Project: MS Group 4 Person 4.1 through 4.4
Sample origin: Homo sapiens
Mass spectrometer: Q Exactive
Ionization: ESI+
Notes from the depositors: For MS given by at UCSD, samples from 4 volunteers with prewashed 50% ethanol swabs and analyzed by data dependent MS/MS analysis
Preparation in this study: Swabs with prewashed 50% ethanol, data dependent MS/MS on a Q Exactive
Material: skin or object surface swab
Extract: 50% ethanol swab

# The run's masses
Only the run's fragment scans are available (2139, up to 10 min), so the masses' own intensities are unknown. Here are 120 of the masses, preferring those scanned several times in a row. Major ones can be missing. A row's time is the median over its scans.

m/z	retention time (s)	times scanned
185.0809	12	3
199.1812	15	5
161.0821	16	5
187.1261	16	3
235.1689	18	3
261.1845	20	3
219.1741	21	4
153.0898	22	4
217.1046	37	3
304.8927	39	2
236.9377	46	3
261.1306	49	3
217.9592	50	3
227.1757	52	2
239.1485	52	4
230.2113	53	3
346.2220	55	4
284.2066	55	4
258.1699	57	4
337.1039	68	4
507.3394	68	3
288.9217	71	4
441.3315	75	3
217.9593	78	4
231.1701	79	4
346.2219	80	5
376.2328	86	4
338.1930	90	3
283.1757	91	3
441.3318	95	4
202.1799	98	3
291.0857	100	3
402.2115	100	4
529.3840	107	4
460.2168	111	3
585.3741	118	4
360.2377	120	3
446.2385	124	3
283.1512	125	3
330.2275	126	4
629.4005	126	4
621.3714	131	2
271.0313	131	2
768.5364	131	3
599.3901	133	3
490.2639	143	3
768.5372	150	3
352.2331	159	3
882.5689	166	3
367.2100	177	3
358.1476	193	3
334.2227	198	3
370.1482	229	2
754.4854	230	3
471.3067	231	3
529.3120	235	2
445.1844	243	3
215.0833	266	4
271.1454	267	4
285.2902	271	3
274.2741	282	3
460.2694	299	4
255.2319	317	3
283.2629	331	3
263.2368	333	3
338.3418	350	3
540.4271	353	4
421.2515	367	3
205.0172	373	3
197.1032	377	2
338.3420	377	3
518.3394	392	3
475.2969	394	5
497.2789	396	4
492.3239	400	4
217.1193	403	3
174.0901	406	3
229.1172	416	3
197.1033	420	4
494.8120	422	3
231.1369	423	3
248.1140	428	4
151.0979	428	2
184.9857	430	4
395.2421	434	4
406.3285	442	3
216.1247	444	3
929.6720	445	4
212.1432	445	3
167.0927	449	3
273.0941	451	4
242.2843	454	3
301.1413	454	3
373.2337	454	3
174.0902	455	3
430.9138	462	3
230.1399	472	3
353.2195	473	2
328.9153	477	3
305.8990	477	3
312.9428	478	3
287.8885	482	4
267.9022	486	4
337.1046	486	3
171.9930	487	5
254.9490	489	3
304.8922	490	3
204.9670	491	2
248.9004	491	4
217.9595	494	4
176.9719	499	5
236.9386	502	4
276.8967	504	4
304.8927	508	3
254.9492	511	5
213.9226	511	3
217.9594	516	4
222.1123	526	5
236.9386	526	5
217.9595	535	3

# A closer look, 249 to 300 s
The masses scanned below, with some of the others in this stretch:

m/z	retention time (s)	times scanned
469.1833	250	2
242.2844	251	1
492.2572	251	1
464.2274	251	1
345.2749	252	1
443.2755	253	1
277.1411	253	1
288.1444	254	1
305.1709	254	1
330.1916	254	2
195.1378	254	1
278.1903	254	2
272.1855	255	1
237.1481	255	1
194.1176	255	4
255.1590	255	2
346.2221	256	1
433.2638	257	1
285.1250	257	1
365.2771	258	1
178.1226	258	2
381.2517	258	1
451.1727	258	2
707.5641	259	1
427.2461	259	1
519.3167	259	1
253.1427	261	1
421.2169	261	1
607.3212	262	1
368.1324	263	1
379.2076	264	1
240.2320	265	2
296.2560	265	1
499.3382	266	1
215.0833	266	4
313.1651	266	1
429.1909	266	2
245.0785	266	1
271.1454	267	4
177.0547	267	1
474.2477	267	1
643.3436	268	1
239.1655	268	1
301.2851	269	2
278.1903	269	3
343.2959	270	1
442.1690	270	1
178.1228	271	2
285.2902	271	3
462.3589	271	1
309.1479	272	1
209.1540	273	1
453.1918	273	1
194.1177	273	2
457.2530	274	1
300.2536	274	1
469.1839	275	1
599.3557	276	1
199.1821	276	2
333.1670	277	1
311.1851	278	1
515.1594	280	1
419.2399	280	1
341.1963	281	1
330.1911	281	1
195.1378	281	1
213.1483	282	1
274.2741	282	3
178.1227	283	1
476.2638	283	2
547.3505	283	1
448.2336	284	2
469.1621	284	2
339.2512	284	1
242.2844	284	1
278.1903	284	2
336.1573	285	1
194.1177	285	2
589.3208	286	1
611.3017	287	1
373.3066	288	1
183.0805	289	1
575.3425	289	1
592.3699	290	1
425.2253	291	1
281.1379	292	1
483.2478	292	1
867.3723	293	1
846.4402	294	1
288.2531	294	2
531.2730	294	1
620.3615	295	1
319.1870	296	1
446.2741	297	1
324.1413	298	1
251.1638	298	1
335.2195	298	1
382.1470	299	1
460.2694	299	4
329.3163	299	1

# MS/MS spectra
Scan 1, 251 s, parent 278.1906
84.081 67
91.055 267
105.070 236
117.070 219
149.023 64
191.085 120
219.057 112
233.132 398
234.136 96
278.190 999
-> The ion is C20H24N+. Estimated probability 1.00. Likely class: Dibenzocycloheptenes.
Annotated peaks: 278.190 precursor | 233.132 C18H17+ (loss of C2H7N) | 191.085 C15H11+ (loss of C5H13N) | 117.070 C9H9+ | 105.070 C8H9+ | 91.055 C7H7+ | 84.081 C5H10N+

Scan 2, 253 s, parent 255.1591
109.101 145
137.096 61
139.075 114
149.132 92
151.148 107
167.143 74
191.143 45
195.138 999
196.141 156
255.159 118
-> The ion is C14H23O4+. Estimated probability 0.99.
Annotated peaks: 255.159 precursor | 195.138 C12H19O2+ (loss of C2H4O2) | 191.143 C13H19O+ (loss of CH2O2 + H2O) | 167.143 C11H19O+ (loss of C3H4O3) | 151.148 C11H19+ | 149.132 C11H17+ | 139.075 C8H11O2+ | 137.096 C9H13O+ | 109.101 C8H13+

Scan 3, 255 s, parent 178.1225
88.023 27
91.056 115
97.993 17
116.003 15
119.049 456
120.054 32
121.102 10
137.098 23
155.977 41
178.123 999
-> The ion is C11H16NO+. Estimated probability 1.00.
Annotated peaks: 178.123 precursor | 119.049 C8H7O+ (loss of C3H9N)

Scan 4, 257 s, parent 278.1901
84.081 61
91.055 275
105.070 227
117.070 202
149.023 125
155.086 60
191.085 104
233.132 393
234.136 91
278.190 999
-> The ion is C20H24N+. Estimated probability 1.00. Likely class: Dibenzocycloheptenes.
Annotated peaks: 278.190 precursor | 233.132 C18H17+ (loss of C2H7N) | 191.085 C15H11+ (loss of C5H13N) | 155.086 C12H11+ | 117.070 C9H9+ | 105.070 C8H9+ | 91.055 C7H7+ | 84.081 C5H10N+

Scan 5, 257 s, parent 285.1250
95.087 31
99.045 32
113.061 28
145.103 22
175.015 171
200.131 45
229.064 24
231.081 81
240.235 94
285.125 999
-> Unknown.

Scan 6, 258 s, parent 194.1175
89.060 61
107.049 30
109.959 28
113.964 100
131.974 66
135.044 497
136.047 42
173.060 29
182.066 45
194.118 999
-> The ion is C11H16NO2+. Estimated probability 0.99.
Annotated peaks: 194.118 precursor | 135.044 C8H7O2+ (loss of C3H9N) | 107.049 C7H7O+ (loss of C4H9NO)

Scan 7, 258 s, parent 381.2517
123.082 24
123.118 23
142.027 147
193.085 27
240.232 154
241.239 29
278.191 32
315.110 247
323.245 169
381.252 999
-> Best ion formula, uncertain: C19H38KN2O3+. This ion alone may not settle the call.

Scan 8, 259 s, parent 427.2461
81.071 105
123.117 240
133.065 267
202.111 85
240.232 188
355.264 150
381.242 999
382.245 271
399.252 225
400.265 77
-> Precursor loses CO to 399.252, CH2O2 to 381.242.

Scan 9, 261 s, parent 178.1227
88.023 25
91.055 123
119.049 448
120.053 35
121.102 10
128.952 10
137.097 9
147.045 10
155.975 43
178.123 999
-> The ion is C11H16NO+. Estimated probability 1.00.
Annotated peaks: 178.123 precursor | 119.049 C8H7O+ (loss of C3H9N) | 91.055 C7H7+ (loss of C4H9NO)

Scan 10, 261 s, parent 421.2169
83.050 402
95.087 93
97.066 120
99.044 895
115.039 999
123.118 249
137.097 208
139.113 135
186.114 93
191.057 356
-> Fragments with one fitting formula: 115.039 C5H7O3+, 99.044 C5H7O2+, 97.066 C6H9O+, 83.050 C5H7O+.

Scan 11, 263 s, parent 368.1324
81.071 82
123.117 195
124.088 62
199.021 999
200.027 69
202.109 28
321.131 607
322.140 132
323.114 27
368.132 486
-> Formula candidates: C21H22NO3S+, score 0.11.

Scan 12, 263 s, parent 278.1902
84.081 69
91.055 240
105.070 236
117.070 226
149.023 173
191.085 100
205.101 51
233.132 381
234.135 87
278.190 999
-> The ion is C20H24N+. Estimated probability 1.00. Likely class: Dibenzocycloheptenes.
Annotated peaks: 278.190 precursor | 233.132 C18H17+ (loss of C2H7N) | 205.101 C16H13+ (loss of C4H11N) | 191.085 C15H11+ (loss of C5H13N) | 117.070 C9H9+ | 105.070 C8H9+ | 91.055 C7H7+ | 84.081 C5H10N+

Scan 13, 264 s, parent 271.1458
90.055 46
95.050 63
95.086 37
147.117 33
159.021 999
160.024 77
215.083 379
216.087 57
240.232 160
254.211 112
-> Likely formula C14H23O3P ([M+H]+, ion C14H24O3P+). Estimated probability 0.73. Likely class: Benzene and substituted derivatives.
Ranked candidates for C14H23O3P [M+H]+: dibutyl phenyl phosphite, CCCCOP(OCCCC)Oc1ccccc1 (0.07) | dibutoxyphosphorylbenzene, CCCCOP(=O)(OCCCC)c1ccccc1 (0.07) | something else (0.86)
Annotated peaks: 215.083 C10H16O3P+ (loss of C4H8) | 159.021 C6H8O3P+

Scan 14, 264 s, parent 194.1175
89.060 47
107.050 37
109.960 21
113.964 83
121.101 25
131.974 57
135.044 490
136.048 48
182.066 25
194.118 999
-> The ion is C11H16NO2+. Estimated probability 0.99.
Annotated peaks: 194.118 precursor | 135.044 C8H7O2+ (loss of C3H9N) | 121.101 C9H13+ (loss of C2H3NO2) | 107.050 C7H7O+ (loss of C4H9NO)

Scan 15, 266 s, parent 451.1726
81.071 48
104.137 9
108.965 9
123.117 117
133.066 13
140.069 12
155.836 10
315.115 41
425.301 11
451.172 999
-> The ion is C24H28NaO7+. This ion alone may not settle the call. Estimated probability 0.91.

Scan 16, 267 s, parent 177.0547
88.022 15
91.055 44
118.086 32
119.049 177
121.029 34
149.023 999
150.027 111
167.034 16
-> The ion is C10H9O3+. Estimated probability 0.96.
Annotated peaks: 149.023 C8H5O3+ (loss of C2H4) | 119.049 C8H7O+ (loss of C2H2O2) | 91.055 C7H7+ (loss of C3H2O3)

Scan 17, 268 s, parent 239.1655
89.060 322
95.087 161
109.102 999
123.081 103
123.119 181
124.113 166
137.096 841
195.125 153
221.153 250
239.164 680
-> The ion is C14H23O3+. Estimated probability 0.92.
Annotated peaks: 239.164 precursor | 137.096 C9H13O+ | 123.081 C8H11O+ | 109.102 C8H13+ | 95.087 C7H11+

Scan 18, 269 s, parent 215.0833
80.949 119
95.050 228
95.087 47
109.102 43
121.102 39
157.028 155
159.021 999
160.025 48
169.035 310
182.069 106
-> Precursor loses C4H8 to 159.021. Fragments with one fitting formula: 95.050 C6H7O+.

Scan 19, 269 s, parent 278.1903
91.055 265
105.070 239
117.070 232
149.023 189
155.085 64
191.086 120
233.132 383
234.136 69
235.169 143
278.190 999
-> The ion is C20H24N+. Estimated probability 1.00. Likely class: Dibenzocycloheptenes.
Annotated peaks: 278.190 precursor | 233.132 C18H17+ (loss of C2H7N) | 191.086 C15H11+ (loss of C5H13N) | 155.085 C12H11+ | 117.070 C9H9+ | 105.070 C8H9+ | 91.055 C7H7+

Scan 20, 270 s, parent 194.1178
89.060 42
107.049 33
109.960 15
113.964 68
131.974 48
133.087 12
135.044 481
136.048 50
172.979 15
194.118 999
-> The ion is C11H16NO2+. Estimated probability 0.99.
Annotated peaks: 194.118 precursor | 135.044 C8H7O2+ (loss of C3H9N) | 107.049 C7H7O+ (loss of C4H9NO)

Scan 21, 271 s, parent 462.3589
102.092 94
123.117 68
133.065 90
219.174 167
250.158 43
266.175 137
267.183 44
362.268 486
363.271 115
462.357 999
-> Likely formula C28H47NO4 ([M+H]+, ion C28H48NO4+).

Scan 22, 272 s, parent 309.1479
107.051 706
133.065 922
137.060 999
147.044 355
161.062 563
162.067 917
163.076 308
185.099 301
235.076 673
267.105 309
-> No confident match or formula.

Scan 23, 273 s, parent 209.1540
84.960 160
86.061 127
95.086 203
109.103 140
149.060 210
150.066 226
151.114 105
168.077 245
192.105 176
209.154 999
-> The ion is C13H21O2+. A better scan would help confirm this. Some main peaks are unassigned, so the spectrum may be mixed.

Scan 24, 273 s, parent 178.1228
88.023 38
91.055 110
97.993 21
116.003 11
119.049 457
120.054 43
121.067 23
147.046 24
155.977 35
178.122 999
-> The ion is C11H16NO+. Estimated probability 1.00.
Annotated peaks: 178.122 precursor | 119.049 C8H7O+ (loss of C3H9N) | 91.055 C7H7+ (loss of C4H9NO)

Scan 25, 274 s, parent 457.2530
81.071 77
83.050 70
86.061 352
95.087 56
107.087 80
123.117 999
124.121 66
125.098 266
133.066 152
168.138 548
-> Fragments with one fitting formula: 86.061 C4H8NO+.

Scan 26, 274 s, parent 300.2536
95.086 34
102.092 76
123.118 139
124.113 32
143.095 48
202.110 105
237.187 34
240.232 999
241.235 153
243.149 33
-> The ion is C17H34NO3+. Estimated probability 1.00.
Annotated peaks: 240.232 C15H30NO+ (loss of C2H4O2)

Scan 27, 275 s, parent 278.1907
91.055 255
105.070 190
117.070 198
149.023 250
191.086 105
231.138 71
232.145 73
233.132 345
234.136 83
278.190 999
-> The ion is C20H24N+. Estimated probability 1.00. Likely class: Dibenzocycloheptenes.
Annotated peaks: 278.190 precursor | 233.132 C18H17+ (loss of C2H7N) | 191.086 C15H11+ (loss of C5H13N) | 117.070 C9H9+ | 105.070 C8H9+ | 91.055 C7H7+

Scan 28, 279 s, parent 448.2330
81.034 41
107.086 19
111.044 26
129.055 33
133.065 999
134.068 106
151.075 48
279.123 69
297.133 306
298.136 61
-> Likely formula C24H30O7 ([M+NH4]+, ion C24H34NO7+). Estimated probability 0.91. Likely class: Benzene and substituted derivatives.
Annotated peaks: 297.133 C15H21O6+ | 279.123 C15H19O5+ | 151.075 C9H11O2+ | 133.065 C9H9O+ | 81.034 C5H5O+

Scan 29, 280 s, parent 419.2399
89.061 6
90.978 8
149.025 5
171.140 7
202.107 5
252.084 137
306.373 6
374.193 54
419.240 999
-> Best ion formula, uncertain: C22H36NaO6+. This ion alone may not settle the call.

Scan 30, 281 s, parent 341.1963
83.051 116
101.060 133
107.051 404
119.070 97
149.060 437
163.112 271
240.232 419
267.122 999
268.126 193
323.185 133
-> Likely formula C18H28O6 ([M+H]+, ion C18H29O6+). Estimated probability 0.97. Likely class: Benzene and substituted derivatives.
Ranked candidates for C18H28O6 [M+H]+: CC(C)(C)c1cc(CCC(=O)OCC(CO)(CO)CO)ccc1O (in silico) (0.21) | something else (0.79)
Annotated peaks: 323.185 C18H27O5+ (loss of H2O) | 267.122 C14H19O5+ (loss of C4H10O) | 163.112 C11H15O+ | 149.060 C9H9O2+ | 119.070 C5H11O3+ | 101.060 C5H9O2+

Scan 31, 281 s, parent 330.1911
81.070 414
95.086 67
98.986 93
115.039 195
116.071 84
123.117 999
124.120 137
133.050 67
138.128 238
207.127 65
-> Likely formula C16H27NO6 ([M+H]+, ion C16H28NO6+). Estimated probability 0.97. Likely class: Fatty Acyls.
Annotated peaks: 138.128 C9H16N+ | 133.050 C5H9O4+ | 116.071 C5H10NO2+ | 115.039 C5H7O3+ | 95.086 C7H11+ | 81.070 C6H9+

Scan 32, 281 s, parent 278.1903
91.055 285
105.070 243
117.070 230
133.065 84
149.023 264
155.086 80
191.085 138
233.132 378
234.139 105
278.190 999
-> The ion is C20H24N+. Estimated probability 1.00. Likely class: Dibenzocycloheptenes.
Annotated peaks: 278.190 precursor | 233.132 C18H17+ (loss of C2H7N) | 191.085 C15H11+ (loss of C5H13N) | 155.086 C12H11+ | 117.070 C9H9+ | 105.070 C8H9+ | 91.055 C7H7+

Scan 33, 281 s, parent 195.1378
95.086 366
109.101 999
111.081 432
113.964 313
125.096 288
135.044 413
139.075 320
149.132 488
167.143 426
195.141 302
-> The ion is C12H19O2+. Estimated probability 1.00.
Annotated peaks: 195.141 precursor | 167.143 C11H19O+ (loss of CO) | 149.132 C11H17+ (loss of CH2O2) | 139.075 C8H11O2+ (loss of C4H8) | 125.096 C8H13O+ (loss of C4H6O) | 111.081 C7H11O+ (loss of C5H8O) | 109.101 C8H13+ (loss of C4H6O2) | 95.086 C7H11+

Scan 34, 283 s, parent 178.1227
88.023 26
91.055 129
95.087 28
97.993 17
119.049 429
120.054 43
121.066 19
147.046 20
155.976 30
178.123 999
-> The ion is C11H16NO+. Estimated probability 1.00.
Annotated peaks: 178.123 precursor | 121.066 C8H9O+ (loss of C3H7N) | 119.049 C8H7O+ (loss of C3H9N) | 95.087 C7H11+ (loss of C4H5NO) | 91.055 C7H7+ (loss of C4H9NO)

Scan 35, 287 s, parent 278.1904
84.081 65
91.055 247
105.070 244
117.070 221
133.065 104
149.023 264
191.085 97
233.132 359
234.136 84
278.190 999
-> The ion is C20H24N+. Estimated probability 1.00. Likely class: Dibenzocycloheptenes.
Annotated peaks: 278.190 precursor | 233.132 C18H17+ (loss of C2H7N) | 191.085 C15H11+ (loss of C5H13N) | 117.070 C9H9+ | 105.070 C8H9+ | 91.055 C7H7+ | 84.081 C5H10N+

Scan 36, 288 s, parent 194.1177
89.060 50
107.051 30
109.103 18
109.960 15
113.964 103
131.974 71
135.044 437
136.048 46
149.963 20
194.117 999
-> The ion is C11H16NO2+. Estimated probability 0.99.
Annotated peaks: 194.117 precursor | 135.044 C8H7O2+ (loss of C3H9N)

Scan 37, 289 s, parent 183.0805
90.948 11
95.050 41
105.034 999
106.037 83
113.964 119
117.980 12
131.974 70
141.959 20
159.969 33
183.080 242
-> [M+H]+ of C13H10O: Benzophenone, O=C(c1ccccc1)c1ccccc1. Estimated probability 0.94. Likely class: Benzene and substituted derivatives.
Ranked candidates for C13H10O [M+H]+: Benzophenone, O=C(c1ccccc1)c1ccccc1 (0.94) | something else (0.06)
Annotated peaks: 183.080 precursor | 105.034 C7H5O+ benzoyl | 95.050 C6H7O+ (loss of C7H4)

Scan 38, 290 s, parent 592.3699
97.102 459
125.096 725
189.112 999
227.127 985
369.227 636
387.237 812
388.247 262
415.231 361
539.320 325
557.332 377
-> The ion is C29H54NO11+. Estimated probability 1.00.
Annotated peaks: 557.332 C29H49O10+ (loss of H2O + NH3) | 387.237 C20H35O7+ | 369.227 C20H33O6+ | 227.127 C12H19O4+ | 189.112 C9H17O4+ | 125.096 C8H13O+ | 97.102 C7H13+

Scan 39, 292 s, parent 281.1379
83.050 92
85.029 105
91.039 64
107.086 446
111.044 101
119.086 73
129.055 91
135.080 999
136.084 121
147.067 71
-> The ion is C15H21O5+. Estimated probability 0.99.
Ranked candidates for C15H22O6 [M+H-H2O]+: Cc1ccc(C2OC(CO)C(O)C(C(O)CO)O2)cc1C (0.09) | Cc1ccc(C2OCC(O)C(C(O)C(O)CO)O2)c(C)c1 (0.05) | something else (0.86)
Annotated peaks: 135.080 C9H11O+ | 129.055 C6H9O3+ | 119.086 C9H11+ | 111.044 C6H7O2+ | 107.086 C8H11+ | 91.039 C3H7O3+ | 85.029 C4H5O2+ | 83.050 C5H7O+

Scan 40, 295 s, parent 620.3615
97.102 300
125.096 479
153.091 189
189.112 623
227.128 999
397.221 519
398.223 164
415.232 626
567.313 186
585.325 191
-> Best ion formula, uncertain: C30H54NO12+.
Annotated peaks: 227.128 C12H19O4+ | 189.112 C9H17O4+ | 153.091 C9H13O2+ | 125.096 C8H13O+ | 97.102 C7H13+

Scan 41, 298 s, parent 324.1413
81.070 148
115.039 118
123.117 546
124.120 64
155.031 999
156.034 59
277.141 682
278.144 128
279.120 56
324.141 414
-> Likely formula C14H23NO6 ([M+Na]+, ion C14H23NNaO6+). Estimated probability 0.97. Likely class: Fatty Acyls.
Annotated peaks: 324.141 precursor | 279.120 C13H20NaO5+ (loss of CH3NO) | 155.031 C5H8NaO4+ | 115.039 C5H7O3+ | 81.070 C6H9+

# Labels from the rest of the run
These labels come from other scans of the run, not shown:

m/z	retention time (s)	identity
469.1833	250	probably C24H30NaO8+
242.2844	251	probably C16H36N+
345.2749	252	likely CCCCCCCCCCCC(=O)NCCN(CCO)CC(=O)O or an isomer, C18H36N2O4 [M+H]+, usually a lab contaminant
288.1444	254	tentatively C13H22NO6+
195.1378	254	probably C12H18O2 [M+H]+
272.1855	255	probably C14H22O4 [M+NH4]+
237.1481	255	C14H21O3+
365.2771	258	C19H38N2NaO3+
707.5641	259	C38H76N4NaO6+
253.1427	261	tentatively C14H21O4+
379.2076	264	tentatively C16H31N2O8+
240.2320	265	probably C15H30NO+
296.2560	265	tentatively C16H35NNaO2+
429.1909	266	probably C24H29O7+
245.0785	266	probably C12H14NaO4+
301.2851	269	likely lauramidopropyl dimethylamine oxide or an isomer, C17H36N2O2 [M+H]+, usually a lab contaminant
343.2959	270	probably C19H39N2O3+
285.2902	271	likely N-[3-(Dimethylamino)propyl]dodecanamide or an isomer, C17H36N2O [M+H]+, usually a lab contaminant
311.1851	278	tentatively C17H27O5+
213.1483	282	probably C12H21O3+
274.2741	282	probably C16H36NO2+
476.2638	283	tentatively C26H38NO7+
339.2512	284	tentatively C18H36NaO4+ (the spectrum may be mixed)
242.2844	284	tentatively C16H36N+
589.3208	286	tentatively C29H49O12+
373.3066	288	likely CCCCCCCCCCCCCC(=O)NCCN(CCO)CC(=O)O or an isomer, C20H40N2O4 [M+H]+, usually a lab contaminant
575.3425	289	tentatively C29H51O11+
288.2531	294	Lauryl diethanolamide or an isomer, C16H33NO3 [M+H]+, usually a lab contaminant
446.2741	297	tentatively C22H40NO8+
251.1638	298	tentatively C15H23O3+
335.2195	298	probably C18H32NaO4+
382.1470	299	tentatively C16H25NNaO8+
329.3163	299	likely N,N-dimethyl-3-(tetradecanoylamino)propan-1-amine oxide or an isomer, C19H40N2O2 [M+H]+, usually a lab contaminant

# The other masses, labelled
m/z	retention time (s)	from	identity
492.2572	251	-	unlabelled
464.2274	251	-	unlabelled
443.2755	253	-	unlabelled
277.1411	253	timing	probably [M+Na]+ of the molecule that gives 272.1855 (C14H22O4)
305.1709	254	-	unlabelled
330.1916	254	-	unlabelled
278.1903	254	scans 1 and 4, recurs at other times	C20H24N+ (perhaps background, or a peak's tail)
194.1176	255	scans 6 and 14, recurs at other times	C11H16NO2+ (perhaps background, or a peak's tail)
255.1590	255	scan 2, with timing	probably [M+H]+ of the molecule that gives 272.1855 (C14H22O4)
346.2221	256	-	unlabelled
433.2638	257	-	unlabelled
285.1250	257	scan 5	unlabelled
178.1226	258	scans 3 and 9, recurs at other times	C11H16NO+ (perhaps background, or a peak's tail)
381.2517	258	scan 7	tentatively C19H38KN2O3+
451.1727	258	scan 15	probably C24H28NaO7+
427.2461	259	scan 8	unlabelled
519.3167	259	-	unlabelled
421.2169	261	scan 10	unlabelled
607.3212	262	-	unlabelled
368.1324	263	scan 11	unlabelled
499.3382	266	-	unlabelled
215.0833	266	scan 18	unlabelled
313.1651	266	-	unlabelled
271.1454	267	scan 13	probably C14H23O3P [M+H]+
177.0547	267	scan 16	C10H9O3+
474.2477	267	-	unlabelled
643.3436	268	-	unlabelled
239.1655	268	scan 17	C14H23O3+
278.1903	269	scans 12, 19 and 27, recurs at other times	C20H24N+ (perhaps background, or a peak's tail)
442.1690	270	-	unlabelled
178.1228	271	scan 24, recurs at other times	C11H16NO+ (perhaps background, or a peak's tail)
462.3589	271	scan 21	probably C28H47NO4 [M+H]+
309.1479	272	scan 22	unlabelled
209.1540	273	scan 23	probably C13H21O2+ (the spectrum may be mixed)
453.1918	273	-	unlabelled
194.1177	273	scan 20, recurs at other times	C11H16NO2+ (perhaps background, or a peak's tail)
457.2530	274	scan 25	unlabelled
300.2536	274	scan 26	C17H34NO3+
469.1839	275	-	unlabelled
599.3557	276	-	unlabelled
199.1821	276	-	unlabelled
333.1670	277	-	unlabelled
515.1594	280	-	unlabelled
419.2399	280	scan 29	tentatively C22H36NaO6+
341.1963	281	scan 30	probably C18H28O6 [M+H]+
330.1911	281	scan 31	probably C16H27NO6 [M+H]+
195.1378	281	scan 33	C12H19O2+
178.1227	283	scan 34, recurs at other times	C11H16NO+ (perhaps background, or a peak's tail)
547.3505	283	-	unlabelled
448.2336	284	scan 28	probably C24H30O7 [M+NH4]+
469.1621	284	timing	probably [M+K]+ of the molecule that gives 448.2336 (C24H30O7)
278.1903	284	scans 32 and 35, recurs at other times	C20H24N+ (perhaps background, or a peak's tail)
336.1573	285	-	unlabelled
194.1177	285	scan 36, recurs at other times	C11H16NO2+ (perhaps background, or a peak's tail)
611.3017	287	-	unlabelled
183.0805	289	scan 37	Benzophenone, C13H10O [M+H]+, usually a lab contaminant
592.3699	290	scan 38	C29H54NO11+
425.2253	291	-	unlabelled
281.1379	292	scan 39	C15H21O5+
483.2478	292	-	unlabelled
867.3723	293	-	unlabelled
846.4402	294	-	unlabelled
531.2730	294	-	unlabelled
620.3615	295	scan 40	tentatively C30H54NO12+
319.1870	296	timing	probably [M+NH4]+ of the molecule that gives 324.1413 (C14H23NO6)
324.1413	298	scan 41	probably C14H23NO6 [M+Na]+
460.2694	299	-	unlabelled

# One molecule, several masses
- At 255 s, 3 masses probably come from one molecule, C14H22O4: 272.1855 [M+NH4]+, 255.1590 [M+H]+ and 277.1411 [M+Na]+.
- At 284 s, 2 masses probably come from one molecule, C24H30O7: 448.2336 [M+NH4]+ and 469.1621 [M+K]+.
- At 298 s, 2 masses probably come from one molecule, C14H23NO6: 324.1413 [M+Na]+ and 319.1870 [M+NH4]+.